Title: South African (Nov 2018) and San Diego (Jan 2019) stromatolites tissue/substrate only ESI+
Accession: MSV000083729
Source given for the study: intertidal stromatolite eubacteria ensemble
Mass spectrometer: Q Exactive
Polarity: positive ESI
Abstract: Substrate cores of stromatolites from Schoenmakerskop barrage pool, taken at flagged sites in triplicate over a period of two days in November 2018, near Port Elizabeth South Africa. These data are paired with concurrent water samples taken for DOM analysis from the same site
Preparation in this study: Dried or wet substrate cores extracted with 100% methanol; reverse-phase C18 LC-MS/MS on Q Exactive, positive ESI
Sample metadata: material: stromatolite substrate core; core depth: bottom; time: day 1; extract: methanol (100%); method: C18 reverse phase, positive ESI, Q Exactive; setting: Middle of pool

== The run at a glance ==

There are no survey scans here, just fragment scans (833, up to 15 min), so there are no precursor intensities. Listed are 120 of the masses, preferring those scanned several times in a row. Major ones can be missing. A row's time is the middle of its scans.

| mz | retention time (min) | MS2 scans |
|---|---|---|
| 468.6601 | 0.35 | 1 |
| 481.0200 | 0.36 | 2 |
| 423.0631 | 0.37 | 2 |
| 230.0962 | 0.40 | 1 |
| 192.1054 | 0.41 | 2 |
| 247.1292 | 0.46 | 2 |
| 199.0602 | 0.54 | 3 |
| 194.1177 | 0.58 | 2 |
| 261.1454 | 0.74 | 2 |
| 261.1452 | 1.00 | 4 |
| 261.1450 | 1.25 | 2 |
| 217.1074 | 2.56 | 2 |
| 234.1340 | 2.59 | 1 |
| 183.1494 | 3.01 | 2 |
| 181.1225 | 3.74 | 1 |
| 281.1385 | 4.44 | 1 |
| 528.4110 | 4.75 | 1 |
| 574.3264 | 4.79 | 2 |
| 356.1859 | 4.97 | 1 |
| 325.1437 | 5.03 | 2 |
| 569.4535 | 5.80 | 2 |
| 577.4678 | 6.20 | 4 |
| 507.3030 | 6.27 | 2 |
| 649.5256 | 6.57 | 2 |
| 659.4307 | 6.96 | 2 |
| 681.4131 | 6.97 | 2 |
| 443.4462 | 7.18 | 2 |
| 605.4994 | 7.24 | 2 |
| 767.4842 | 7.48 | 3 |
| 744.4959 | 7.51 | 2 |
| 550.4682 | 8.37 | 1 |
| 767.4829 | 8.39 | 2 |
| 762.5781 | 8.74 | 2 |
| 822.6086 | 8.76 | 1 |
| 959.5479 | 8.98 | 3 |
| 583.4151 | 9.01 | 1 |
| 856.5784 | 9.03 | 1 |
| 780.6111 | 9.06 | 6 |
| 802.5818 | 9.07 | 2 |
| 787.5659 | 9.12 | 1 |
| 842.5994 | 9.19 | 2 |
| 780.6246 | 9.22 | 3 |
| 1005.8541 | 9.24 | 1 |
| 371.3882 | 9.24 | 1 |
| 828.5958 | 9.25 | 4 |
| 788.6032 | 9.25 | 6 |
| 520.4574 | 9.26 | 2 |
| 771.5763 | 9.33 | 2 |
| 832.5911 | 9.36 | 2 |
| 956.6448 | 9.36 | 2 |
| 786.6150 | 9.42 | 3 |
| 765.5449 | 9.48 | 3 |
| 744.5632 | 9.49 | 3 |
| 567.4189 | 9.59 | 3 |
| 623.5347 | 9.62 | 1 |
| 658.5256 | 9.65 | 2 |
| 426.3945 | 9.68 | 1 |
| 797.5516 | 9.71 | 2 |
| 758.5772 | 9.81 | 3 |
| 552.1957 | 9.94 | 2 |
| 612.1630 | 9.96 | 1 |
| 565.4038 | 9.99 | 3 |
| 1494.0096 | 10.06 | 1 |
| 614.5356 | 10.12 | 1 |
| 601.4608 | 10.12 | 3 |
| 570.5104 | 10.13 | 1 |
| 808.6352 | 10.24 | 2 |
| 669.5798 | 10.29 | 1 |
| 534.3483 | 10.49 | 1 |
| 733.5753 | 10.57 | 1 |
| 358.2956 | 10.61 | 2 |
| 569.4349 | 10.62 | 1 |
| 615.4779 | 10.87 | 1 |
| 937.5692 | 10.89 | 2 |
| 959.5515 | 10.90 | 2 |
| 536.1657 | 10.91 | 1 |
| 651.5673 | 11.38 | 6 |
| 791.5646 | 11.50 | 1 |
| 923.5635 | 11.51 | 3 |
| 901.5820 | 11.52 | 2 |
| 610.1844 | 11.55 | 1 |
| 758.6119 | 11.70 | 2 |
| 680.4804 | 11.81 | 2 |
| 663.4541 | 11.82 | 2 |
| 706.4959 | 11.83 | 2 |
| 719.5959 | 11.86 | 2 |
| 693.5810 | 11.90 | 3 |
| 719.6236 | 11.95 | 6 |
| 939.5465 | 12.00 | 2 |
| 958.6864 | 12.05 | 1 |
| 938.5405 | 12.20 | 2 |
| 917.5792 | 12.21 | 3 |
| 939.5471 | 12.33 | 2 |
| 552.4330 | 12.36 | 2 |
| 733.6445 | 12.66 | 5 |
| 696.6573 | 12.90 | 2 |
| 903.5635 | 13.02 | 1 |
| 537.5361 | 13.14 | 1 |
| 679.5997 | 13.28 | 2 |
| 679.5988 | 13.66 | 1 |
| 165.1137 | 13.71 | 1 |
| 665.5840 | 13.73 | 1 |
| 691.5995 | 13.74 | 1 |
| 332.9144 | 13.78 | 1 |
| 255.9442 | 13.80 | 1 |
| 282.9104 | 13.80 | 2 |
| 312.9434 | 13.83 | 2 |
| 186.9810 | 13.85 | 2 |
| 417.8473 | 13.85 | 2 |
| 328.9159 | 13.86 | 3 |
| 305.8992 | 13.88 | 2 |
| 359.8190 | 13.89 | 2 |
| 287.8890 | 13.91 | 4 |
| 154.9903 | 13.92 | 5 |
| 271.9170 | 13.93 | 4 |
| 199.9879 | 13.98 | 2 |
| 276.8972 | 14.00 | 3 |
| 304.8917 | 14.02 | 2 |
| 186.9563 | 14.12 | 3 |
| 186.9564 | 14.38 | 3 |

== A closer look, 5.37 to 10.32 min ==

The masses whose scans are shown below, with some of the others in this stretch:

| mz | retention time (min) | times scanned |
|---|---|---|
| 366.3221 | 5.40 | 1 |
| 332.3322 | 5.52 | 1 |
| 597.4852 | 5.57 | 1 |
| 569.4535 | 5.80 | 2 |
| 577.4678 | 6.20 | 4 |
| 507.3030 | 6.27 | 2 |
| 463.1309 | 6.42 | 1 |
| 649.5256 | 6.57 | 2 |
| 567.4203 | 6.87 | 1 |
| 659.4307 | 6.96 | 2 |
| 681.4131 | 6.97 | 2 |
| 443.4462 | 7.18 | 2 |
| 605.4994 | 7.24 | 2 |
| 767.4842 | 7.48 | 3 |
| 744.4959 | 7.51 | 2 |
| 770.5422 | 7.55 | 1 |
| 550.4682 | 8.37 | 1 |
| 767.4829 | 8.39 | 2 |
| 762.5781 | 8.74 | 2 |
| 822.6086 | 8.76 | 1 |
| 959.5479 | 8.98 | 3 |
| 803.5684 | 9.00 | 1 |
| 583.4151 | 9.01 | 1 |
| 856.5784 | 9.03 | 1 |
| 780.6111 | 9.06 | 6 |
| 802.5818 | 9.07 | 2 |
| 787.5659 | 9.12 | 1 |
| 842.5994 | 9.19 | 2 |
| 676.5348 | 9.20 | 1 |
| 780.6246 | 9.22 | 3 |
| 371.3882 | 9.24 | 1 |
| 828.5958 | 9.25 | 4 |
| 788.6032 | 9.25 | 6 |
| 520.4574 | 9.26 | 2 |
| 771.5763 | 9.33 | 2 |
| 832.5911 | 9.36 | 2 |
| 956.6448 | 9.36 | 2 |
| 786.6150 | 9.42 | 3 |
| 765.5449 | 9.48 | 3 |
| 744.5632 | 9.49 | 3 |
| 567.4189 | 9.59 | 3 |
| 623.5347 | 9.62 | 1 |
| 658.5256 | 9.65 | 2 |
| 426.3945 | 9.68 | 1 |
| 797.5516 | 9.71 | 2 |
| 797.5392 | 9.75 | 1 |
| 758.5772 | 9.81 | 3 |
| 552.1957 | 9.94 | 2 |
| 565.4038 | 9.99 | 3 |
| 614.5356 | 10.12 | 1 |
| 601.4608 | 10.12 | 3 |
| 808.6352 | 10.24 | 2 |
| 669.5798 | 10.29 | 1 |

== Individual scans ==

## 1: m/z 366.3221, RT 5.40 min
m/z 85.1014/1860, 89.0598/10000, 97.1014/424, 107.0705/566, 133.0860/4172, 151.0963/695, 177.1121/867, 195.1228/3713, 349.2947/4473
Likely formula C19H40O5 ([M+NH4]+, ion C19H44NO5+). Class: Organooxygen compounds.
Ranked candidates for C19H40O5 [M+NH4]+:
  2-[2-[2-(2-undecoxyethoxy)ethoxy]ethoxy]ethanol, CCCCCCCCCCCOCCOCCOCCOCCO 0.49
  none of these 0.51
Fragment ions:
  349.2947: C19H41O5+ loss of NH3
  195.1228: C8H19O5+
  151.0963: C6H15O4+
  107.0705: C4H11O3+
  97.1014: C7H13+
  85.1014: C6H13+

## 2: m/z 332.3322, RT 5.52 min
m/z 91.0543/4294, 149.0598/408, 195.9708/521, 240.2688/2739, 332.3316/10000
[M]+ of C23H42N: Benzyl-dimethyl-tetradecylammonium, CCCCCCCCCCCCCC[N+](C)(C)Cc1ccccc1, or an isomer much like it. Class: Benzene and substituted derivatives.
Fragment ions:
  332.3316: C23H42N+ (precursor)
  240.2688: C16H34N+ loss of C7H8
  91.0543: C7H7+

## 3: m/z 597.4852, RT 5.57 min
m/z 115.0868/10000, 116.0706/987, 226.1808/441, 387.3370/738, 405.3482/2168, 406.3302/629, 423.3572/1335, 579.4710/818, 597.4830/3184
Likely formula C34H64N2O6 ([M+H]+, ion C34H65N2O6+). Class: Carboxylic acids and derivatives.
Fragment ions:
  597.4830: C34H65N2O6+ (precursor)
  579.4710: C34H63N2O5+ loss of H2O
  423.3572: C25H47N2O3+
  406.3302: C25H44NO3+
  405.3482: C25H45N2O2+
  226.1808: C13H24NO2+
  116.0706: C5H10NO2+
  115.0868: C5H11N2O+

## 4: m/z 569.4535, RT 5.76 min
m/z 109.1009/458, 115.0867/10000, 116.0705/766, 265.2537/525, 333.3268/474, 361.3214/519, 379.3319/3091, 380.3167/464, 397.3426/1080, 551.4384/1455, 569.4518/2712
Likely formula C32H60N2O6 ([M+H]+, ion C32H61N2O6+). Class: Carboxylic acids and derivatives.
Fragment ions:
  569.4518: C32H61N2O6+ (precursor)
  397.3426: C23H45N2O3+
  380.3167: C23H42NO3+
  379.3319: C23H43N2O2+
  361.3214: C23H41N2O+
  333.3268: C22H41N2+
  265.2537: C18H33O+
  116.0705: C5H10NO2+
  115.0867: C5H11N2O+
  109.1009: C8H13+

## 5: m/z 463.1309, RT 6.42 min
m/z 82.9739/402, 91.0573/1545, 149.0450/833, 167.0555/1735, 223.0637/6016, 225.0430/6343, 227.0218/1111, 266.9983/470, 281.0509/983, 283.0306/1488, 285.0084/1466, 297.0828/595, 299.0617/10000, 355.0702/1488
Likely siloxane background ion.

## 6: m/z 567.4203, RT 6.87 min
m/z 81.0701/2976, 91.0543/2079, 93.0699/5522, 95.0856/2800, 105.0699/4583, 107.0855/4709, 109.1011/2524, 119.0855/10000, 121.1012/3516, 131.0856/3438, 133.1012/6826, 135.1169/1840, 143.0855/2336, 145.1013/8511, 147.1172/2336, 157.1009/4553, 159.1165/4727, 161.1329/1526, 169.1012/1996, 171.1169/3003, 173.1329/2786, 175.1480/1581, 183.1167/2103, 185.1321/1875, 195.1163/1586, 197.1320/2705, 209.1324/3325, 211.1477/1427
Level 3: related to the [M+H]+ ion of Zeaxanthin, CC(C=CC=C(C)C=CC1=C(C)CC(O)CC1(C)C)=CC=CC=C(C)C=CC=C(C)C=CC1=C(C)CC(O)CC1(C)C, with -H2 (-2.0157 Da). Formula C40H54O2, [M+H]+. Likely change: two fewer hydrogens (one more ring or double bond). The scaffold is a hypothesis.
Fragment ions:
  211.1477: C16H19+
  209.1324: C16H17+
  197.1320: C15H17+
  195.1163: C15H15+
  185.1321: C14H17+
  183.1167: C14H15+
  175.1480: C13H19+
  173.1329: C13H17+
  171.1169: C13H15+
  169.1012: C13H13+
  161.1329: C12H17+
  159.1165: C12H15+
  157.1009: C12H13+
  147.1172: C11H15+
  145.1013: C11H13+
  143.0855: C11H11+
  135.1169: C10H15+
  133.1012: C10H13+
  131.0856: C10H11+
  121.1012: C9H13+
  119.0855: C9H11+
  109.1011: C8H13+
  107.0855: C8H11+
  105.0699: C8H9+
  95.0856: C7H11+
  93.0699: C7H9+
  91.0543: C7H7+

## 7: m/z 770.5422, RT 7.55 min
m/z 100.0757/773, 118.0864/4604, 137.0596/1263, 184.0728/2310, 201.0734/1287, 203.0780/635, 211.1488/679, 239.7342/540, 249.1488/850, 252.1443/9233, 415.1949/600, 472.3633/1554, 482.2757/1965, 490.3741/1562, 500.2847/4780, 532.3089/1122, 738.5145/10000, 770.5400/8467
Precursor loses CH4O to 738.5145. By mass alone: 118.0864 C5H12NO2+, 100.0757 C5H10NO+. Formula: undetermined. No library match.

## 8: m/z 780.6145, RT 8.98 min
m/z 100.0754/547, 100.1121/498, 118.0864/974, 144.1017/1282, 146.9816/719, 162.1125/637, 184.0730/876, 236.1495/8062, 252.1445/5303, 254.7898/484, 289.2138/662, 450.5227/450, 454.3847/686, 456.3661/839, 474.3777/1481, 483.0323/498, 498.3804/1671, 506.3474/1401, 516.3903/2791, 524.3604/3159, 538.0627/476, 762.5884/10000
By mass alone: 162.1125 C7H16NO3+, 118.0864 C5H12NO2+. Formula: undetermined. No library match.

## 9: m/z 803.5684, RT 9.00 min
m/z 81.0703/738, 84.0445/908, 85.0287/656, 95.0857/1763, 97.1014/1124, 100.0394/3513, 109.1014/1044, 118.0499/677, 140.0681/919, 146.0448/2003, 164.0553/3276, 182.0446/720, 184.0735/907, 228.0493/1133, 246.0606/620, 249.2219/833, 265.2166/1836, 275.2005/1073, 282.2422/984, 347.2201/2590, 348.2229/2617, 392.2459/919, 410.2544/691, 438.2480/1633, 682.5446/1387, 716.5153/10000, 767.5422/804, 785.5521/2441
By mass alone: 118.0499 C4H8NO3+, 109.1014 C8H13+, 100.0394 C4H6NO2+, 97.1014 C7H13+, 95.0857 C7H11+, 85.0287 C4H5O2+, 84.0445 C4H6NO+, 81.0703 C6H9+. Formula: undetermined. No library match.

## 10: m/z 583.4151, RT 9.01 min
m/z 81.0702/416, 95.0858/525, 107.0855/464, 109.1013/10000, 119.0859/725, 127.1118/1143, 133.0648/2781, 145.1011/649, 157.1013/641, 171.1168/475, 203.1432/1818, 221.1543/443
Composition C40H55O3+; not identified further.
Fragment ions:
  221.1543: C14H21O2+
  203.1432: C14H19O+
  171.1168: C13H15+
  157.1013: C12H13+
  145.1011: C11H13+
  133.0648: C9H9O+
  127.1118: C8H15O+
  119.0859: C9H11+
  109.1013: C8H13+
  107.0855: C8H11+
  95.0858: C7H11+
  81.0702: C6H9+

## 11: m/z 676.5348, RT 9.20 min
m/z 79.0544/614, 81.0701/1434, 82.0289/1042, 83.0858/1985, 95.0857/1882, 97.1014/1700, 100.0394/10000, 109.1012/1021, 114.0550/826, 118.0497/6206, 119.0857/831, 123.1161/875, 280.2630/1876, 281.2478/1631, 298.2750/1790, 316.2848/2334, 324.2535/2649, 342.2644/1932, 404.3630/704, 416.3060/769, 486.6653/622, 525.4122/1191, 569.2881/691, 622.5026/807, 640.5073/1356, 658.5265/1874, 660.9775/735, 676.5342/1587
Ranked ion formulas (unconfirmed): C37H74NO9+ 0.81. Top candidate: [M+H]+ of C37H73NO9. If C37H74NO9+: fragment formulas: 658.5265 C37H72NO8+, 622.5026 C37H68NO6+, 342.2644 C19H36NO4+, 324.2535 C19H34NO3+, 316.2848 C18H38NO3+, 298.2750 C18H36NO2+, 281.2478 C18H33O2+, 280.2630 C18H34NO+, 123.1161 C9H15+, 119.0857 C9H11+, 118.0497 C4H8NO3+, 114.0550 C5H8NO2+, 109.1012 C8H13+, 100.0394 C4H6NO2+, 97.1014 C7H13+, 95.0857 C7H11+, 83.0858 C6H11+, 82.0289 C4H4NO+, 81.0701 C6H9+, 79.0544 C6H7+. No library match.

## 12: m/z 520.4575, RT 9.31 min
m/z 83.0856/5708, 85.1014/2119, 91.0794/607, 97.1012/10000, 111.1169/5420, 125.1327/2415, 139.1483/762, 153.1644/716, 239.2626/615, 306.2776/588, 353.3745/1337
Likely formula C29H58O6 ([M+NH4]+, ion C29H62NO6+).
Fragment ions:
  153.1644: C11H21+
  139.1483: C10H19+
  125.1327: C9H17+
  111.1169: C8H15+
  97.1012: C7H13+
  85.1014: C6H13+
  83.0856: C6H11+

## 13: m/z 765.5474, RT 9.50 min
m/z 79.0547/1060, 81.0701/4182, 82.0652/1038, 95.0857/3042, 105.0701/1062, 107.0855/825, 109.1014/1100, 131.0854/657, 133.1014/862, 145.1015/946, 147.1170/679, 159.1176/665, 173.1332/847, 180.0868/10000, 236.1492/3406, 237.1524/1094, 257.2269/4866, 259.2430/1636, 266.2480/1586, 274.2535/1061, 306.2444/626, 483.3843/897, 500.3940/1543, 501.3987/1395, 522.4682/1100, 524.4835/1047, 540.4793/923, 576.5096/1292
By mass alone: 173.1332 C13H17+, 159.1176 C12H15+, 147.1170 C11H15+, 145.1015 C11H13+, 133.1014 C10H13+, 131.0854 C10H11+, 109.1014 C8H13+, 107.0855 C8H11+, 105.0701 C8H9+, 95.0857 C7H11+, 82.0652 C5H8N+, 81.0701 C6H9+, 79.0547 C6H7+. Formula: undetermined. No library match.

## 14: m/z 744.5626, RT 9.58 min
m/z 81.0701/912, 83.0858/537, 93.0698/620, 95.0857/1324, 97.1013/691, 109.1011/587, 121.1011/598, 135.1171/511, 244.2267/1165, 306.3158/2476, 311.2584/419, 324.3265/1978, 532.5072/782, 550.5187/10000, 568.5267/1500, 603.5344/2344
Likely formula C41H77NO10 ([M+H]+, ion C41H78NO10+). Class: Sphingolipids.
Ranked candidates for C41H77NO10 [M+H]+:
  CCCCCCCCCCCCC(O)C(=O)NC(COC1OC(C(=O)O)C(O)C(O)C1O)C(O)CCCCCCCCCC1CC1CCCCCC 0.50
  none of these 0.50
Fragment ions:
  603.5344: C39H71O4+
  550.5187: C35H68NO3+
  532.5072: C35H66NO2+
  324.3265: C21H42NO+
  311.2584: C19H35O3+
  306.3158: C21H40N+
  244.2267: C14H30NO2+
  135.1171: C10H15+
  121.1011: C9H13+
  109.1011: C8H13+
  97.1013: C7H13+
  95.0857: C7H11+
  93.0698: C7H9+
  83.0858: C6H11+
  81.0701: C6H9+

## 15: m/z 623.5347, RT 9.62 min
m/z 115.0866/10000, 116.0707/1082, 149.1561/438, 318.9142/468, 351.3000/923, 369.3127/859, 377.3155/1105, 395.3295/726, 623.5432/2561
Likely formula C37H70N2O5 ([M+H]+, ion C37H71N2O5+). Class: Carboxylic acids and derivatives.
Fragment ions:
  623.5432: C37H71N2O5+ (precursor)
  377.3155: C23H41N2O2+
  369.3127: C21H41N2O3+
  351.3000: C21H39N2O2+
  116.0707: C5H10NO2+
  115.0866: C5H11N2O+

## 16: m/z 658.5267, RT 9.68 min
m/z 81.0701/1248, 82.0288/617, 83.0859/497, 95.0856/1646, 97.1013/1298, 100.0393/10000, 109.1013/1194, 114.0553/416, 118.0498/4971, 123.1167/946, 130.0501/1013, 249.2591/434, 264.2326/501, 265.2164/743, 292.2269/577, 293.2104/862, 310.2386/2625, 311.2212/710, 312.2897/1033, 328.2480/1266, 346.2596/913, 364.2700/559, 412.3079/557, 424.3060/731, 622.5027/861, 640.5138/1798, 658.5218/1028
Likely formula C37H71NO8 ([M+H]+, ion C37H72NO8+).
Fragment ions:
  658.5218: C37H72NO8+ (precursor)
  640.5138: C37H70NO7+ loss of H2O
  622.5027: C37H68NO6+ loss of 2 H2O
  412.3079: C23H42NO5+
  364.2700: C18H38NO6+
  346.2596: C18H36NO5+
  328.2480: C18H34NO4+
  312.2897: C19H38NO2+
  311.2212: C18H31O4+
  310.2386: C18H32NO3+
  293.2104: C18H29O3+
  292.2269: C18H30NO2+
  265.2164: C17H29O2+
  264.2326: C17H30NO+
  249.2591: C18H33+
  130.0501: C5H8NO3+
  123.1167: C9H15+
  118.0498: C4H8NO3+
  114.0553: C5H8NO2+
  109.1013: C8H13+
  100.0393: C4H6NO2+
  97.1013: C7H13+
  95.0856: C7H11+
  83.0859: C6H11+
  82.0288: C4H4NO+
  81.0701: C6H9+

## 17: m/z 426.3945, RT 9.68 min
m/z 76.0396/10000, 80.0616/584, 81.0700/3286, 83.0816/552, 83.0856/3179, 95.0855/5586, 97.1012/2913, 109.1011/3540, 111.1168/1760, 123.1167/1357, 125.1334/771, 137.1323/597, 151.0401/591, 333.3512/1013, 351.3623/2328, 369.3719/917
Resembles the [M+H]+ spectrum of N-Stearoylglycine (CCCCCCCCCCCCCCCCCC(=O)NCC(=O)O, m/z 342.3003); the precursor differs by +C6H12. Formula C26H51NO3, [M+H]+. The formula is firmer than the structure.
Fragment ions:
  351.3623: C24H47O+ loss of C2H5NO2
  333.3512: C24H45+ loss of C2H7NO3
  137.1323: C10H17+
  123.1167: C9H15+
  111.1168: C8H15+
  109.1011: C8H13+
  97.1012: C7H13+
  95.0855: C7H11+
  83.0856: C6H11+
  81.0700: C6H9+
  76.0396: C2H6NO2+

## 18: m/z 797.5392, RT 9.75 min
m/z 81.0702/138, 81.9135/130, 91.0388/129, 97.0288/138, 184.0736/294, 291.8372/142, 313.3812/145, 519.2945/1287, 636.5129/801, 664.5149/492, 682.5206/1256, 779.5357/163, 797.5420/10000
By mass alone: 97.0288 C5H5O2+, 91.0388 C3H7O3+, 81.0702 C6H9+. Formula: undetermined. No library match.

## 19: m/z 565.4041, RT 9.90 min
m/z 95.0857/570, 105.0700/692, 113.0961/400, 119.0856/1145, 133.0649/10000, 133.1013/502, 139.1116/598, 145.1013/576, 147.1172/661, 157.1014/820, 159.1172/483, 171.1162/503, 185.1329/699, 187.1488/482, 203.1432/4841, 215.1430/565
Neutral formula C40H52O2 ([M+H]+); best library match Canthaxanthin (Euglenanone), SMILES CC(C=CC=C(C)C=CC1=C(C)C(=O)CCC1(C)C)=CC=CC=C(C)C=CC=C(C)C=CC1=C(C)C(=O)CCC1(C)C.
Fragment ions:
  215.1430: C15H19O+
  203.1432: C14H19O+
  187.1488: C14H19+
  185.1329: C14H17+
  171.1162: C13H15+
  159.1172: C12H15+
  157.1014: C12H13+
  147.1172: C11H15+
  145.1013: C11H13+
  139.1116: C9H15O+
  133.1013: C10H13+
  133.0649: C9H9O+
  119.0856: C9H11+
  113.0961: C7H13O+
  105.0700: C8H9+
  95.0857: C7H11+

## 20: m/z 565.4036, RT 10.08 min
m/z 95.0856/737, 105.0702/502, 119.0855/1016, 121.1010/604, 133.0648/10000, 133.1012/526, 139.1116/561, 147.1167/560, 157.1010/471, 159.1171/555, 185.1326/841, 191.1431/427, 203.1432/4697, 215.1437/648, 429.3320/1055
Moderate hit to Canthaxanthin (Euglenanone), CC(C=CC=C(C)C=CC1=C(C)C(=O)CCC1(C)C)=CC=CC=C(C)C=CC=C(C)C=CC1=C(C)C(=O)CCC1(C)C; C40H52O2 as [M+H]+. The formula is firmer than the structure.
Fragment ions:
  215.1437: C15H19O+
  203.1432: C14H19O+
  191.1431: C13H19O+
  185.1326: C14H17+
  159.1171: C12H15+
  157.1010: C12H13+
  147.1167: C11H15+
  139.1116: C9H15O+
  133.1012: C10H13+
  133.0648: C9H9O+
  121.1010: C9H13+
  119.0855: C9H11+
  105.0702: C8H9+
  95.0856: C7H11+

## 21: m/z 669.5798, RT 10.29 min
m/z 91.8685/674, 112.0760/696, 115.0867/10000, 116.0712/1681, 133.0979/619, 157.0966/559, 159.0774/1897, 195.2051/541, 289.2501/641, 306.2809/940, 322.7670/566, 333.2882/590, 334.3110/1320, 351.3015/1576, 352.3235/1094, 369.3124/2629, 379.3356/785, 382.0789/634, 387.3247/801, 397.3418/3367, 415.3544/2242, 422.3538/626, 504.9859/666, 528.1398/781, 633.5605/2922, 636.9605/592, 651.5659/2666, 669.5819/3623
Likely formula C39H76N2O6 ([M+H]+, ion C39H77N2O6+).
Fragment ions:
  669.5819: C39H77N2O6+ (precursor)
  651.5659: C39H75N2O5+ loss of H2O
  415.3544: C23H47N2O4+
  397.3418: C23H45N2O3+
  369.3124: C21H41N2O3+
  351.3015: C21H39N2O2+
  334.3110: C22H40NO+
  306.2809: C20H36NO+
  289.2501: C15H33N2O3+
  159.0774: C6H11N2O3+
  157.0966: C7H13N2O2+
  133.0979: C5H13N2O2+
  116.0712: C5H10NO2+
  115.0867: C5H11N2O+
  112.0760: C6H10NO+

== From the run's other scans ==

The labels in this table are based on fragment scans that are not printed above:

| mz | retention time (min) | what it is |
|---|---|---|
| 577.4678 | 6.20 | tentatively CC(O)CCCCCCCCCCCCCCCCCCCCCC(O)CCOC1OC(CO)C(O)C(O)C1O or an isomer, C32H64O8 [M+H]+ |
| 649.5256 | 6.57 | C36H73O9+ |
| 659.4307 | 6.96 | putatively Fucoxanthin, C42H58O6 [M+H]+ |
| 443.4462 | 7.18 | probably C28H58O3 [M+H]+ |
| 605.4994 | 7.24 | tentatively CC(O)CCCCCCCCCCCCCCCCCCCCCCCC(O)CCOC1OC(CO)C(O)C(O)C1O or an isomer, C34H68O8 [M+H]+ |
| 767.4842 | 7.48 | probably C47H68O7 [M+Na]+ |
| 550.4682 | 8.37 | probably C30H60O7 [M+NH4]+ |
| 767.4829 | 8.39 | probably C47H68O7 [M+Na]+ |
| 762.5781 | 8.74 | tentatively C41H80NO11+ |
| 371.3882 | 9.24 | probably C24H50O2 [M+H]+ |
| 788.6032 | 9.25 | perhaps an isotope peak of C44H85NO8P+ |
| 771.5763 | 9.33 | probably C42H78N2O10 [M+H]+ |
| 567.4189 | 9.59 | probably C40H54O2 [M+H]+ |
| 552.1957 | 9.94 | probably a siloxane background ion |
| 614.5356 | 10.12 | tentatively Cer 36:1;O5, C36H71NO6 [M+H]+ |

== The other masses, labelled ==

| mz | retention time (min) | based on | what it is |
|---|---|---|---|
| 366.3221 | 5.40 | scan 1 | probably C19H40O5 [M+NH4]+ |
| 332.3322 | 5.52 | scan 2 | Benzyl-dimethyl-tetradecylammonium or an isomer, C23H42N [M]+, usually a lab contaminant |
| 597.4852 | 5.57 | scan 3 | probably C34H64N2O6 [M+H]+ |
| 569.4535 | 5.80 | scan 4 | probably C32H60N2O6 [M+H]+ |
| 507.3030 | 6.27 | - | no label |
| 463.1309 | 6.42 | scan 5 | probably a siloxane background ion |
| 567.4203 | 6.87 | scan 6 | probably C40H54O2 [M+H]+ |
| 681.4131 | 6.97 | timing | probably [M+Na]+ of the molecule that gives 659.4307 (putatively Fucoxanthin) |
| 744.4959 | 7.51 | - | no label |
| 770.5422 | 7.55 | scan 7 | no label |
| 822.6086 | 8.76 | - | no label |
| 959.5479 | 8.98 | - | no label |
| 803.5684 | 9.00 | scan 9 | no label |
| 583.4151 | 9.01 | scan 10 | C40H55O3+ |
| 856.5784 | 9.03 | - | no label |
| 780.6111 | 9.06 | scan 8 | no label |
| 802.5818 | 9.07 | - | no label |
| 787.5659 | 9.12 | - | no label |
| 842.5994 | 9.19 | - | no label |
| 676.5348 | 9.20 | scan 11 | no label |
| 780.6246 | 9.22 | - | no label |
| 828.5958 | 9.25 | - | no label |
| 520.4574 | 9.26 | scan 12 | probably C29H58O6 [M+NH4]+ |
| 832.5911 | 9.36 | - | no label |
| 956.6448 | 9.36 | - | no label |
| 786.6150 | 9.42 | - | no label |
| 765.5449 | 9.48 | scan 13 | no label |
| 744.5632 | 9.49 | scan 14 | probably C41H77NO10 [M+H]+ |
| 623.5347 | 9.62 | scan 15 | probably C37H70N2O5 [M+H]+ |
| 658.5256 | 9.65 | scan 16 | probably C37H71NO8 [M+H]+ |
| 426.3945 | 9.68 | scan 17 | probably C26H51NO3 [M+H]+ |
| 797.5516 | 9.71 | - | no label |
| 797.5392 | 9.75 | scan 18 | no label |
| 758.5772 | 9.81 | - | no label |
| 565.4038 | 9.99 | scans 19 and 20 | putatively Canthaxanthin (Euglenanone), C40H52O2 [M+H]+ |
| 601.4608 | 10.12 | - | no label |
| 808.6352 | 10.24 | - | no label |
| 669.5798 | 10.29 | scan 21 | probably C39H76N2O6 [M+H]+ |

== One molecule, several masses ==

- At 6.96 min, 2 masses probably come from one molecule, putatively Fucoxanthin (C42H58O6): 659.4307 [M+H]+ and 681.4131 [M+Na]+.